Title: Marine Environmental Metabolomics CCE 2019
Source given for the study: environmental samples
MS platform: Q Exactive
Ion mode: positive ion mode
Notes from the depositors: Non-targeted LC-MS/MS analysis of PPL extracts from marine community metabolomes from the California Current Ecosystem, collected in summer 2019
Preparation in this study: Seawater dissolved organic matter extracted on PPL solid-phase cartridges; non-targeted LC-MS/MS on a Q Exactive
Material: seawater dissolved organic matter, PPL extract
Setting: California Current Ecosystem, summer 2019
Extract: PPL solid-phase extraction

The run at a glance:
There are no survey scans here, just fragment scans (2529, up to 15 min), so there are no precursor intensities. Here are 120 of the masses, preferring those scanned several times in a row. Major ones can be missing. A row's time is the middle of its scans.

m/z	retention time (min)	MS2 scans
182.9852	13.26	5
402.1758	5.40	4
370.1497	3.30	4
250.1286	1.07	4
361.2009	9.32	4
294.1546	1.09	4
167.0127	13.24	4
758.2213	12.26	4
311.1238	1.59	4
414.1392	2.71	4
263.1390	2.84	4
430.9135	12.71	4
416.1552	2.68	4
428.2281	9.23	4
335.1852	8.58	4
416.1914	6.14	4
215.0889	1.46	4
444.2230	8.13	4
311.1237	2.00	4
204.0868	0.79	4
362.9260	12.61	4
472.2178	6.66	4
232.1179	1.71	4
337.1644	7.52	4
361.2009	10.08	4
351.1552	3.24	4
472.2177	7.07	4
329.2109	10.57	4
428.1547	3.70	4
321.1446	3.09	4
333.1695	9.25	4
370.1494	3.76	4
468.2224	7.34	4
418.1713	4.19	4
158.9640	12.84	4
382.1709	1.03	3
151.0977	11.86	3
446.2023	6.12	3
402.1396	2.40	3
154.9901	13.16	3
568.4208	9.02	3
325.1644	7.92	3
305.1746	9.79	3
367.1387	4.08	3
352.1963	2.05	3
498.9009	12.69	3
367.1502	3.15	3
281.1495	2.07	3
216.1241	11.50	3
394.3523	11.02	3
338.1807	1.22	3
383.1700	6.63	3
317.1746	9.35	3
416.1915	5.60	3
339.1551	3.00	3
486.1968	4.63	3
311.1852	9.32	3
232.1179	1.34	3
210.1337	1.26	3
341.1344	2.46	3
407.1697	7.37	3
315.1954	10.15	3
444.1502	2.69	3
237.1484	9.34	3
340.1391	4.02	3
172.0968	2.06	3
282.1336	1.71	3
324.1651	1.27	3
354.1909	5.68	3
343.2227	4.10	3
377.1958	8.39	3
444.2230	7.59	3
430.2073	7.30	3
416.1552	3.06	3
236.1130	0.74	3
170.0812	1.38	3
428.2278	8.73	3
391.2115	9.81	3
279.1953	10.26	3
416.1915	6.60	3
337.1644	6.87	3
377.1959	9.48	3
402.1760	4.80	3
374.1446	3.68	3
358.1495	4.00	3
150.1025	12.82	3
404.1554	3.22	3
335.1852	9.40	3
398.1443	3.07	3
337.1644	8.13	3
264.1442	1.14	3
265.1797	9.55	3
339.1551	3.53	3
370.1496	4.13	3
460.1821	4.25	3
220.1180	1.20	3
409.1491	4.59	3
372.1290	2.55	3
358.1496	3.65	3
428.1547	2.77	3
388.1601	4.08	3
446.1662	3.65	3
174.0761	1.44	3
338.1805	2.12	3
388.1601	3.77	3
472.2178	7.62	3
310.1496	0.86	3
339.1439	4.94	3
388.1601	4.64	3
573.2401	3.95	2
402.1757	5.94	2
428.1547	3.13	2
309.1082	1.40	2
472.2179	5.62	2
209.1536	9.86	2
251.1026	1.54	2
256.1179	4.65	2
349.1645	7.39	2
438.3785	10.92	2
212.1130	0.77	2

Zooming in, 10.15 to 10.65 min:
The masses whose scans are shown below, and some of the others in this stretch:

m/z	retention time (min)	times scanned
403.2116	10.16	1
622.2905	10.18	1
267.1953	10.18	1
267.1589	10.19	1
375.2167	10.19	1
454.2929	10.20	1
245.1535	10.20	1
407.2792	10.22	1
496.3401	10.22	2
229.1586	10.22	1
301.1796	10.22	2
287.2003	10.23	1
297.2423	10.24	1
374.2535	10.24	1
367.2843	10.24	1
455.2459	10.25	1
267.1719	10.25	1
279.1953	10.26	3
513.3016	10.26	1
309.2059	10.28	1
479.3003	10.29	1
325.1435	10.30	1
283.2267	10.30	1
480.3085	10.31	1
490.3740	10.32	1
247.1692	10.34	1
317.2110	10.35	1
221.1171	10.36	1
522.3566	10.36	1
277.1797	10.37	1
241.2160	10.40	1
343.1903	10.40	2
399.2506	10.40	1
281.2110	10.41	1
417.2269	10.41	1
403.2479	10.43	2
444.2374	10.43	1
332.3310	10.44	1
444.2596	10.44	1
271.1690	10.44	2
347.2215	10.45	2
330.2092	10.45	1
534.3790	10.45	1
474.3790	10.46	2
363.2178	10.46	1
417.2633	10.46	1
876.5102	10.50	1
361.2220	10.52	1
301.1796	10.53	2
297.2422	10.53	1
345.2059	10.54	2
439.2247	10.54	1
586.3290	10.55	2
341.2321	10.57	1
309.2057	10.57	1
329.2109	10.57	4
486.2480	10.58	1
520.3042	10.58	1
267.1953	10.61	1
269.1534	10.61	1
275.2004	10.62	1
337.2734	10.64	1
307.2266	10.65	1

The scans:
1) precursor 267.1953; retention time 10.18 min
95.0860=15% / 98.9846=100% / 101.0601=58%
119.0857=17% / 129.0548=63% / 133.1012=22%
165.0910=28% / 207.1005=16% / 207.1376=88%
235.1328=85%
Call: The ion is C16H27O3+.
Peak assignments: m/z 95.0860 C7H11+; m/z 101.0601 C5H9O2+; m/z 119.0857 C9H11+; m/z 129.0548 C6H9O3+; m/z 133.1012 C10H13+; m/z 165.0910 C10H13O2+; m/z 207.1376 C13H19O2+

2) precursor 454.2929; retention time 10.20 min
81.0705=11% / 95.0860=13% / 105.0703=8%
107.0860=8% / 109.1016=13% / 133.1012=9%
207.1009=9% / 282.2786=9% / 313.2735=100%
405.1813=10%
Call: Fragments are those of a lysophosphatidylethanolamine. Mass fits LPE 16:0, C21H44NO7P, as [M+H]+.
Peak assignments: m/z 81.0705 C6H9+; m/z 95.0860 C7H11+; m/z 105.0703 C8H9+; m/z 107.0860 C8H11+; m/z 109.1016 C8H13+; m/z 133.1012 C10H13+; m/z 313.2735 C19H37O3+

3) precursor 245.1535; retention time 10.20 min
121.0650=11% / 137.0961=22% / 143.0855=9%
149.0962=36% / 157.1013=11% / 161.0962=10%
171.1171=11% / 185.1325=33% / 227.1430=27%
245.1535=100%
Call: The ion is C16H21O2+.
Peak assignments: m/z 121.0650 C8H9O+; m/z 137.0961 C9H13O+; m/z 143.0855 C11H11+; m/z 149.0962 C10H13O+; m/z 161.0962 C11H13O+; m/z 171.1171 C13H15+; m/z 185.1325 C14H17+; m/z 227.1430 C16H19O+; m/z 245.1535 C16H21O2+ (precursor)

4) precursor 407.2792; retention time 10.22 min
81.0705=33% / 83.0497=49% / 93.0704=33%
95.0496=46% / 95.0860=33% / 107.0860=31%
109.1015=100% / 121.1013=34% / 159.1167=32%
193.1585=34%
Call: The ion is C24H39O5+.
Peak assignments: m/z 81.0705 C6H9+; m/z 83.0497 C5H7O+; m/z 93.0704 C7H9+; m/z 95.0496 C6H7O+; m/z 95.0860 C7H11+; m/z 107.0860 C8H11+; m/z 109.1015 C8H13+; m/z 121.1013 C9H13+; m/z 159.1167 C12H15+; m/z 193.1585 C13H21O+

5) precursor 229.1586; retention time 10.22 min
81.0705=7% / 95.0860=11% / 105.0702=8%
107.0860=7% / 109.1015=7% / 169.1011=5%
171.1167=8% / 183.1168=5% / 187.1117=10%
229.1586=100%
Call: The ion is C16H21O+.
Peak assignments: m/z 81.0705 C6H9+; m/z 95.0860 C7H11+; m/z 105.0702 C8H9+; m/z 107.0860 C8H11+; m/z 109.1015 C8H13+; m/z 169.1011 C13H13+; m/z 171.1167 C13H15+; m/z 183.1168 C14H15+; m/z 187.1117 C13H15O+; m/z 229.1586 C16H21O+ (precursor)

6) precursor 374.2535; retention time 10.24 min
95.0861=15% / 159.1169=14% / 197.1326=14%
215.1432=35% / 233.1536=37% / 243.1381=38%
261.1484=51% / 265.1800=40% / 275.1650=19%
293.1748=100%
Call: Ion C19H36NO6+, likely [M+NH4]+ of C19H32O6; structure open.
Peak assignments: m/z 95.0861 C7H11+; m/z 159.1169 C12H15+; m/z 197.1326 C15H17+; m/z 243.1381 C16H19O2+; m/z 261.1484 C16H21O3+; m/z 265.1800 C16H25O3+; m/z 275.1650 C17H23O3+; m/z 293.1748 C17H25O4+

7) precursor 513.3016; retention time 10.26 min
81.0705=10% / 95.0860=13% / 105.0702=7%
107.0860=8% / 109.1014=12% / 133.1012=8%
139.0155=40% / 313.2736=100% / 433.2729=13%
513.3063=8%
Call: Low-mass fragments fit 133.1012 C10H13+, 109.1014 C8H13+, 107.0860 C8H11+, 105.0702 C8H9+, 95.0860 C7H11+, 81.0705 C6H9+. No formula scored well. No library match.

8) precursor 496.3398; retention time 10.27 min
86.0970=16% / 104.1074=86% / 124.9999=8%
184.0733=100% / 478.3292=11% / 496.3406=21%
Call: LPC 16:0, C24H50NO7P, [M+H]+; lysophosphatidylcholine by its class-specific fragments.
Peak assignments: m/z 86.0970 C5H12N+; m/z 104.1074 C5H14NO+; m/z 124.9999 C2H6O4P+; m/z 184.0733 C5H15NO4P+; m/z 478.3292 C24H49NO6P+; m/z 496.3406 C24H51NO7P+ (precursor)

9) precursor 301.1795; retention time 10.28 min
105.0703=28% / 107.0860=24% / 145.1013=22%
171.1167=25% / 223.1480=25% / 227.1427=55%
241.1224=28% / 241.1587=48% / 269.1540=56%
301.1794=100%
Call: The ion is C19H25O3+.
Peak assignments: m/z 105.0703 C8H9+; m/z 107.0860 C8H11+; m/z 171.1167 C13H15+; m/z 223.1480 C17H19+; m/z 241.1224 C16H17O2+; m/z 241.1587 C17H21O+; m/z 269.1540 C18H21O2+; m/z 301.1794 C19H25O3+ (precursor)

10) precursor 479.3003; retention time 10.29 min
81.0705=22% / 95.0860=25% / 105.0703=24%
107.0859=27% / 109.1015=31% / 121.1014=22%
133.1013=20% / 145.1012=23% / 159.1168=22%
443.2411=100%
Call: The ion is C27H43O7+.
Peak assignments: m/z 81.0705 C6H9+; m/z 95.0860 C7H11+; m/z 105.0703 C8H9+; m/z 107.0859 C8H11+; m/z 109.1015 C8H13+; m/z 121.1014 C9H13+; m/z 133.1013 C10H13+; m/z 159.1168 C12H15+

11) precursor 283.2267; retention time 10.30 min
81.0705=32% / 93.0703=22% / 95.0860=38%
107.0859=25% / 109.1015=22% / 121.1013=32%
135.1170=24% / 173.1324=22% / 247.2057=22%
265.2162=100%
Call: The ion is C17H31O3+.
Peak assignments: m/z 81.0705 C6H9+; m/z 93.0703 C7H9+; m/z 95.0860 C7H11+; m/z 107.0859 C8H11+; m/z 109.1015 C8H13+; m/z 121.1013 C9H13+; m/z 135.1170 C10H15+; m/z 247.2057 C17H27O+; m/z 265.2162 C17H29O2+

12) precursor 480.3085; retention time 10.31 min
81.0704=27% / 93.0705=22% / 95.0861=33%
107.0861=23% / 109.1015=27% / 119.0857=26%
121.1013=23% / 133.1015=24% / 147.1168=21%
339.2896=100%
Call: lysophosphatidylethanolamine; LPE 18:1; C23H46NO7P; [M+H]+.
Peak assignments: m/z 81.0704 C6H9+; m/z 93.0705 C7H9+; m/z 95.0861 C7H11+; m/z 107.0861 C8H11+; m/z 109.1015 C8H13+; m/z 119.0857 C9H11+; m/z 121.1013 C9H13+; m/z 133.1015 C10H13+; m/z 147.1168 C11H15+; m/z 339.2896 C21H39O3+

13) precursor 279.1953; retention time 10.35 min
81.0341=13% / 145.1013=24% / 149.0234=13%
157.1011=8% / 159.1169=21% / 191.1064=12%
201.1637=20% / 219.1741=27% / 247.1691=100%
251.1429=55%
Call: The ion is C17H27O3+.
Peak assignments: m/z 81.0341 C5H5O+; m/z 159.1169 C12H15+; m/z 191.1064 C12H15O2+; m/z 201.1637 C15H21+; m/z 219.1741 C15H23O+; m/z 247.1691 C16H23O2+

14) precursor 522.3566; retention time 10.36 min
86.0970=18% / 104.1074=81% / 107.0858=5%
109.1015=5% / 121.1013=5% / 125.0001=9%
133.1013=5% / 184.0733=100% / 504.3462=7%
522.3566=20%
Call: Lipid: LPC 18:1 (C26H52NO7P, [M+H]+).
Peak assignments: m/z 86.0970 C5H12N+; m/z 104.1074 C5H14NO+; m/z 107.0858 C8H11+; m/z 109.1015 C8H13+; m/z 121.1013 C9H13+; m/z 125.0001 C2H6O4P+; m/z 133.1013 C10H13+; m/z 184.0733 C5H15NO4P+; m/z 504.3462 C26H51NO6P+; m/z 522.3566 C26H53NO7P+ (precursor)

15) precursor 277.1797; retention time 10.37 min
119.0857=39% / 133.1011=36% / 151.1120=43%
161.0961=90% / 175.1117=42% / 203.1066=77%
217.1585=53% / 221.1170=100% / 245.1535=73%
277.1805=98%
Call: The ion is C17H25O3+.
Peak assignments: m/z 119.0857 C9H11+; m/z 133.1011 C10H13+; m/z 151.1120 C10H15O+; m/z 161.0961 C11H13O+; m/z 175.1117 C12H15O+; m/z 203.1066 C13H15O2+; m/z 217.1585 C15H21O+; m/z 221.1170 C13H17O3+; m/z 245.1535 C16H21O2+; m/z 277.1805 C17H25O3+ (precursor)

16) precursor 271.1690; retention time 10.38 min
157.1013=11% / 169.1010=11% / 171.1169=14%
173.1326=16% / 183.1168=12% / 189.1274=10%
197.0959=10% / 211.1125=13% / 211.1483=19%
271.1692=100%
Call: The ion is C18H23O2+.
Peak assignments: m/z 169.1010 C13H13+; m/z 171.1169 C13H15+; m/z 173.1326 C13H17+; m/z 183.1168 C14H15+; m/z 189.1274 C13H17O+; m/z 197.0959 C14H13O+; m/z 211.1125 C15H15O+; m/z 211.1483 C16H19+; m/z 271.1692 C18H23O2+ (precursor)

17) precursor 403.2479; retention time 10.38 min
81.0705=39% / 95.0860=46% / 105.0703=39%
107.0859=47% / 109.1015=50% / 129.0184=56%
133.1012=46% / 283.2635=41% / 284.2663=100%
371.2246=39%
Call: Ion C24H35O5+, likely [M+H]+ of C24H34O5; structure open.
Peak assignments: m/z 81.0705 C6H9+; m/z 95.0860 C7H11+; m/z 105.0703 C8H9+; m/z 107.0859 C8H11+; m/z 109.1015 C8H13+; m/z 129.0184 C5H5O4+; m/z 133.1012 C10H13+

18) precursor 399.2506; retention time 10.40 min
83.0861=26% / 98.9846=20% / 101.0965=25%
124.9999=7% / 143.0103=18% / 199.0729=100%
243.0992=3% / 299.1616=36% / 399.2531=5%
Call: Neutral formula C18H39O7P ([M+H]+); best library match Tri(butoxyethyl)phosphate, SMILES CCCCOCCOP(=O)(OCCOCCCC)OCCOCCCC. Class: Organic phosphoric acids and derivatives.
Peak assignments: m/z 83.0861 C6H11+; m/z 98.9846 H4O4P+; m/z 101.0965 C6H13O+; m/z 124.9999 C2H6O4P+; m/z 143.0103 C2H8O5P+; m/z 199.0729 C6H16O5P+; m/z 243.0992 C8H20O6P+; m/z 299.1616 C12H28O6P+; m/z 399.2531 C18H40O7P+ (precursor)

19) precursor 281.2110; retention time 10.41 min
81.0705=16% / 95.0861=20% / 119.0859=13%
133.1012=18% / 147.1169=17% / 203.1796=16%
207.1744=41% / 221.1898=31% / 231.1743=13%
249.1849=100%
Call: The ion is C17H29O3+.
Peak assignments: m/z 81.0705 C6H9+; m/z 95.0861 C7H11+; m/z 119.0859 C9H11+; m/z 133.1012 C10H13+; m/z 147.1169 C11H15+; m/z 203.1796 C15H23+; m/z 207.1744 C14H23O+; m/z 221.1898 C15H25O+; m/z 231.1743 C16H23O+; m/z 249.1849 C16H25O2+

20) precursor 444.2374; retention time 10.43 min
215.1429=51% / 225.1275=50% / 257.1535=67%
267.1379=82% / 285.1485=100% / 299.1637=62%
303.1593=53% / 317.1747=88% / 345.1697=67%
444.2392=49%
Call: The ion is C25H34NO6+.
Peak assignments: m/z 215.1429 C15H19O+; m/z 225.1275 C16H17O+; m/z 257.1535 C17H21O2+; m/z 267.1379 C18H19O2+; m/z 285.1485 C18H21O3+; m/z 303.1593 C18H23O4+; m/z 317.1747 C19H25O4+; m/z 345.1697 C20H25O5+; m/z 444.2392 C25H34NO6+ (precursor)

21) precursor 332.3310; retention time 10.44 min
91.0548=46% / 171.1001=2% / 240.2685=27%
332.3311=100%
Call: Benzyl-dimethyl-tetradecylammonium, CCCCCCCCCCCCCC[N+](C)(C)Cc1ccccc1 or a close isomer (C23H42N, [M]+). Class: Benzene and substituted derivatives.
Peak assignments: m/z 91.0548 C7H7+; m/z 240.2685 C16H34N+; m/z 332.3311 C23H42N+ (precursor)

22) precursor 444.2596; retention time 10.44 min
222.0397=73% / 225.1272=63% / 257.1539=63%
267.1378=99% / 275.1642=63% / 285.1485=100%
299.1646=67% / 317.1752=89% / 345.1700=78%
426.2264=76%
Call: The ion is C22H38NO8+.
Peak assignments: m/z 222.0397 C10H8NO5+; m/z 225.1272 C16H17O+; m/z 299.1646 C19H23O3+; m/z 317.1752 C19H25O4+; m/z 345.1700 C20H25O5+; m/z 426.2264 C22H34O8+•

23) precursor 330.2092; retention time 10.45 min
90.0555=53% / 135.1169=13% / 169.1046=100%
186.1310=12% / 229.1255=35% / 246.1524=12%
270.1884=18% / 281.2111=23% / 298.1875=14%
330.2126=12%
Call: Ion C17H32NO3S+, likely [M+H]+ of C17H31NO3S; structure open.
Peak assignments: m/z 90.0555 C3H8NO2+; m/z 135.1169 C10H15+; m/z 169.1046 C10H17S+; m/z 186.1310 C10H20NS+; m/z 229.1255 C12H21O2S+; m/z 246.1524 C12H24NO2S+; m/z 270.1884 C15H28NOS+; m/z 281.2111 C17H29O3+; m/z 330.2126 C17H32NO3S+ (precursor)

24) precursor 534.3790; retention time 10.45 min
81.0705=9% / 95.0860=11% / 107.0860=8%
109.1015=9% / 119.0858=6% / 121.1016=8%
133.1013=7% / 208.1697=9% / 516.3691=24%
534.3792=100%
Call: The ion is C31H52NO6+.
Peak assignments: m/z 81.0705 C6H9+; m/z 95.0860 C7H11+; m/z 107.0860 C8H11+; m/z 109.1015 C8H13+; m/z 119.0858 C9H11+; m/z 121.1016 C9H13+; m/z 133.1013 C10H13+; m/z 208.1697 C13H22NO+; m/z 516.3691 C31H50NO5+; m/z 534.3792 C31H52NO6+ (precursor)

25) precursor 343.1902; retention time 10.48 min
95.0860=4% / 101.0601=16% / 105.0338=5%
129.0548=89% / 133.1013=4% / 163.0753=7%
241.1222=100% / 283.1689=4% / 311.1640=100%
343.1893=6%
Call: The ion is C21H27O4+.
Peak assignments: m/z 101.0601 C5H9O2+; m/z 105.0338 C7H5O+; m/z 129.0548 C6H9O3+; m/z 163.0753 C10H11O2+; m/z 241.1222 C16H17O2+; m/z 311.1640 C20H23O3+; m/z 343.1893 C21H27O4+ (precursor)

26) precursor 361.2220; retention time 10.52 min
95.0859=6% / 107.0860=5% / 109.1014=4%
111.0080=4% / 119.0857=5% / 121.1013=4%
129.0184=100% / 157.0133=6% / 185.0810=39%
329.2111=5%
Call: Tributyl citrate, CCCCOC(=O)CC(O)(CC(=O)OCCCC)C(=O)OCCCC or a close isomer (C18H32O7, [M+H]+). Class: Carboxylic acids and derivatives.
Peak assignments: m/z 95.0859 C7H11+; m/z 107.0860 C8H11+; m/z 109.1014 C8H13+; m/z 111.0080 C5H3O3+; m/z 119.0857 C9H11+; m/z 121.1013 C9H13+; m/z 129.0184 C5H5O4+; m/z 157.0133 C6H5O5+; m/z 185.0810 C9H13O4+
Ranked candidates for C18H32O7 [M+H]+: 0.28 Tributyl citrate, CCCCOC(=O)CC(O)(CC(=O)OCCCC)C(=O)OCCCC; 0.04 tris(2-methylpropyl) 2-hydroxypropane-1,2,3-tricarboxylate, CC(C)COC(=O)CC(O)(CC(=O)OCC(C)C)C(=O)OCC(C)C; 0.68 other

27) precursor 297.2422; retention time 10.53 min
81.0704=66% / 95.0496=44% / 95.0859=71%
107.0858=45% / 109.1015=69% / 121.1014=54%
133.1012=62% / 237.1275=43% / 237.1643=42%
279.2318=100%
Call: The ion is C18H33O3+.
Peak assignments: m/z 81.0704 C6H9+; m/z 95.0496 C6H7O+; m/z 95.0859 C7H11+; m/z 107.0858 C8H11+; m/z 109.1015 C8H13+; m/z 121.1014 C9H13+; m/z 133.1012 C10H13+; m/z 279.2318 C18H31O2+

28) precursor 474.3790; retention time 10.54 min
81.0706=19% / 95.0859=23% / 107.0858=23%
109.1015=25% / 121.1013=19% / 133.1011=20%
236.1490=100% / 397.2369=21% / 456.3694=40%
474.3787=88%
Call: lyso-DGTS or lyso-DGTA betaine lipid; LDGTS 16:0; C26H51NO6; [M+H]+.
Peak assignments: m/z 81.0706 C6H9+; m/z 95.0859 C7H11+; m/z 107.0858 C8H11+; m/z 109.1015 C8H13+; m/z 121.1013 C9H13+; m/z 133.1011 C10H13+; m/z 456.3694 C26H50NO5+; m/z 474.3787 C26H52NO6+ (precursor)

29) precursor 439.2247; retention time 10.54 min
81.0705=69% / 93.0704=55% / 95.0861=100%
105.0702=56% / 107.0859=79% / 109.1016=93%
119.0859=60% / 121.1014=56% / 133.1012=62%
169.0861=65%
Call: Low-mass fragments fit 133.1012 C10H13+, 121.1014 C9H13+, 119.0859 C9H11+, 109.1016 C8H13+, 107.0859 C8H11+, 105.0702 C8H9+, 95.0861 C7H11+, 93.0704 C7H9+, 81.0705 C6H9+. No formula scored well. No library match.

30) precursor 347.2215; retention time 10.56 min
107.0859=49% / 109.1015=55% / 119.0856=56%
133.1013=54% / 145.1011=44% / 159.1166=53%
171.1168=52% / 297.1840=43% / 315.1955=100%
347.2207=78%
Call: The ion is C21H31O4+.
Peak assignments: m/z 107.0859 C8H11+; m/z 109.1015 C8H13+; m/z 119.0856 C9H11+; m/z 133.1013 C10H13+; m/z 159.1166 C12H15+; m/z 171.1168 C13H15+; m/z 315.1955 C20H27O3+; m/z 347.2207 C21H31O4+ (precursor)

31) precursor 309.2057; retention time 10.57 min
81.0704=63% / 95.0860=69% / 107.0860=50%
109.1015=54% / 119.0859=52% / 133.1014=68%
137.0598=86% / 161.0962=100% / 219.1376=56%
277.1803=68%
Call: The ion is C18H29O4+.
Peak assignments: m/z 81.0704 C6H9+; m/z 95.0860 C7H11+; m/z 107.0860 C8H11+; m/z 109.1015 C8H13+; m/z 119.0859 C9H11+; m/z 133.1014 C10H13+; m/z 137.0598 C8H9O2+; m/z 161.0962 C11H13O+; m/z 277.1803 C17H25O3+

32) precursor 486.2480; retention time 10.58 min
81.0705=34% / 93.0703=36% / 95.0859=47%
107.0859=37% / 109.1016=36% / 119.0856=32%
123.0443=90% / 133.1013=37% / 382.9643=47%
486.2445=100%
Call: Low-mass fragments fit 133.1013 C10H13+, 123.0443 C7H7O2+, 119.0856 C9H11+, 109.1016 C8H13+, 107.0859 C8H11+, 95.0859 C7H11+, 93.0703 C7H9+, 81.0705 C6H9+. No formula scored well. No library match.

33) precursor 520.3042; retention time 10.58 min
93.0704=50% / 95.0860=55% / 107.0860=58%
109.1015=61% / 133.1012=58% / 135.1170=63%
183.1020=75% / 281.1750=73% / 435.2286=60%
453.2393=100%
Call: Low-mass fragments fit 135.1170 C10H15+, 133.1012 C10H13+, 109.1015 C8H13+, 107.0860 C8H11+, 95.0860 C7H11+, 93.0704 C7H9+. No formula scored well. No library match.

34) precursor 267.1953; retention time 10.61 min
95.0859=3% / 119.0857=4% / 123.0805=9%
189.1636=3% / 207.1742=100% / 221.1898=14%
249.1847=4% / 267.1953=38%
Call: Ion C16H27O3+, likely [M+H]+ of C16H26O3; structure open.
Peak assignments: m/z 123.0805 C8H11O+; m/z 207.1742 C14H23O+; m/z 221.1898 C15H25O+; m/z 267.1953 C16H27O3+ (precursor)
Ranked candidates for C16H26O3 [M+H]+: 0.13 CCCCCCCc1oc(CCC(=O)O)c(C)c1C (in silico); 0.03 CCCCCCc1oc(CCCC(=O)O)c(C)c1C (in silico); 0.84 other

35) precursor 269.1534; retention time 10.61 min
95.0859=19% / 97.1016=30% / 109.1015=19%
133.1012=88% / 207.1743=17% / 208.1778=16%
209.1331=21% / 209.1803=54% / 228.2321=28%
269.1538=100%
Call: The ion is C18H21O2+.
Peak assignments: m/z 95.0859 C7H11+; m/z 97.1016 C7H13+; m/z 109.1015 C8H13+; m/z 133.1012 C10H13+; m/z 209.1331 C16H17+; m/z 269.1538 C18H21O2+ (precursor)

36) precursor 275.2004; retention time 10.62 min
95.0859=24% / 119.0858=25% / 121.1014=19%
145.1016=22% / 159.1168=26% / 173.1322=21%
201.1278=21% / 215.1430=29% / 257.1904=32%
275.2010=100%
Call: The ion is C18H27O2+.
Peak assignments: m/z 95.0859 C7H11+; m/z 119.0858 C9H11+; m/z 121.1014 C9H13+; m/z 159.1168 C12H15+; m/z 173.1322 C13H17+; m/z 201.1278 C14H17O+; m/z 215.1430 C15H19O+; m/z 257.1904 C18H25O+; m/z 275.2010 C18H27O2+ (precursor)

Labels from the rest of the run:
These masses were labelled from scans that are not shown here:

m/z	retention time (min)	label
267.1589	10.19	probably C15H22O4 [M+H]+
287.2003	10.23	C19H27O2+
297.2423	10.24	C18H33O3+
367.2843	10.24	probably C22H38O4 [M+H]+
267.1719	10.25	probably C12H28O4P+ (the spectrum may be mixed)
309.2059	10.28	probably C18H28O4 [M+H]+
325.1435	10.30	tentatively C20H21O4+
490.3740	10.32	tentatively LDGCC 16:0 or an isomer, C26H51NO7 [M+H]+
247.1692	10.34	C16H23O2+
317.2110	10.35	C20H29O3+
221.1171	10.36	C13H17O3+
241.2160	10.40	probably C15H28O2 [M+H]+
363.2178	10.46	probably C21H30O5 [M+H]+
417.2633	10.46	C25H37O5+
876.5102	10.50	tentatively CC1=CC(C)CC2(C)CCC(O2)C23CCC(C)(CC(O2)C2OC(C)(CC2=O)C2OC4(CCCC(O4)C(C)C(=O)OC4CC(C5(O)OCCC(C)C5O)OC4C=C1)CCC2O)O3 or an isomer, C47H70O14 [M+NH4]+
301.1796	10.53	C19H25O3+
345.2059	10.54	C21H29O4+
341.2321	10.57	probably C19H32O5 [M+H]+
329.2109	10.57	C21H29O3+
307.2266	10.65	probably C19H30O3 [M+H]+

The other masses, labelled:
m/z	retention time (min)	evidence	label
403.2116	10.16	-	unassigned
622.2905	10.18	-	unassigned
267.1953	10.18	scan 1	C16H27O3+
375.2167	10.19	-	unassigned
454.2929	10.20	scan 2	LPE 16:0, C21H44NO7P [M+H]+
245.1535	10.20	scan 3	C16H21O2+
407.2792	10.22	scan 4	C24H39O5+
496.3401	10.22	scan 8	LPC 16:0, C24H50NO7P [M+H]+
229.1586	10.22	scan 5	C16H21O+
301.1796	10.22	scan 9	C19H25O3+
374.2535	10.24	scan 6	probably C19H32O6 [M+NH4]+
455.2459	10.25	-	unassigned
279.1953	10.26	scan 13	C17H27O3+
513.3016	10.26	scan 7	unassigned
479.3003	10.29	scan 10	C27H43O7+
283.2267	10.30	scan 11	C17H31O3+
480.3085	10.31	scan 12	LPE 18:1, C23H46NO7P [M+H]+
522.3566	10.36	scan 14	LPC 18:1, C26H52NO7P [M+H]+
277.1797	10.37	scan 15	C17H25O3+
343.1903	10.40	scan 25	C21H27O4+
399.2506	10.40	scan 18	putatively Tri(butoxyethyl)phosphate, C18H39O7P [M+H]+, usually a lab contaminant
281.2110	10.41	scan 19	C17H29O3+
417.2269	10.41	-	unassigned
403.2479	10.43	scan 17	probably C24H34O5 [M+H]+
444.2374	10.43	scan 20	C25H34NO6+
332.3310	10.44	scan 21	Benzyl-dimethyl-tetradecylammonium or an isomer, C23H42N [M]+, usually a lab contaminant
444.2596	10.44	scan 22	C22H38NO8+
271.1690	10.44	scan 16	C18H23O2+
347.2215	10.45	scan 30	C21H31O4+
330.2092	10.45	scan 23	probably C17H31NO3S [M+H]+
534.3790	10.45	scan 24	C31H52NO6+
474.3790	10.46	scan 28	LDGTS 16:0, C26H51NO6 [M+H]+
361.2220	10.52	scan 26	Tributyl citrate or an isomer, C18H32O7 [M+H]+, usually a lab contaminant
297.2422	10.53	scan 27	C18H33O3+
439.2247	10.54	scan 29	unassigned
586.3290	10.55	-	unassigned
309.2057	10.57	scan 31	C18H29O4+
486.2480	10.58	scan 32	unassigned
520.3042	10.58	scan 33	unassigned
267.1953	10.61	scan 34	probably C16H26O3 [M+H]+
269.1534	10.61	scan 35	C18H21O2+
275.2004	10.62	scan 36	C18H27O2+
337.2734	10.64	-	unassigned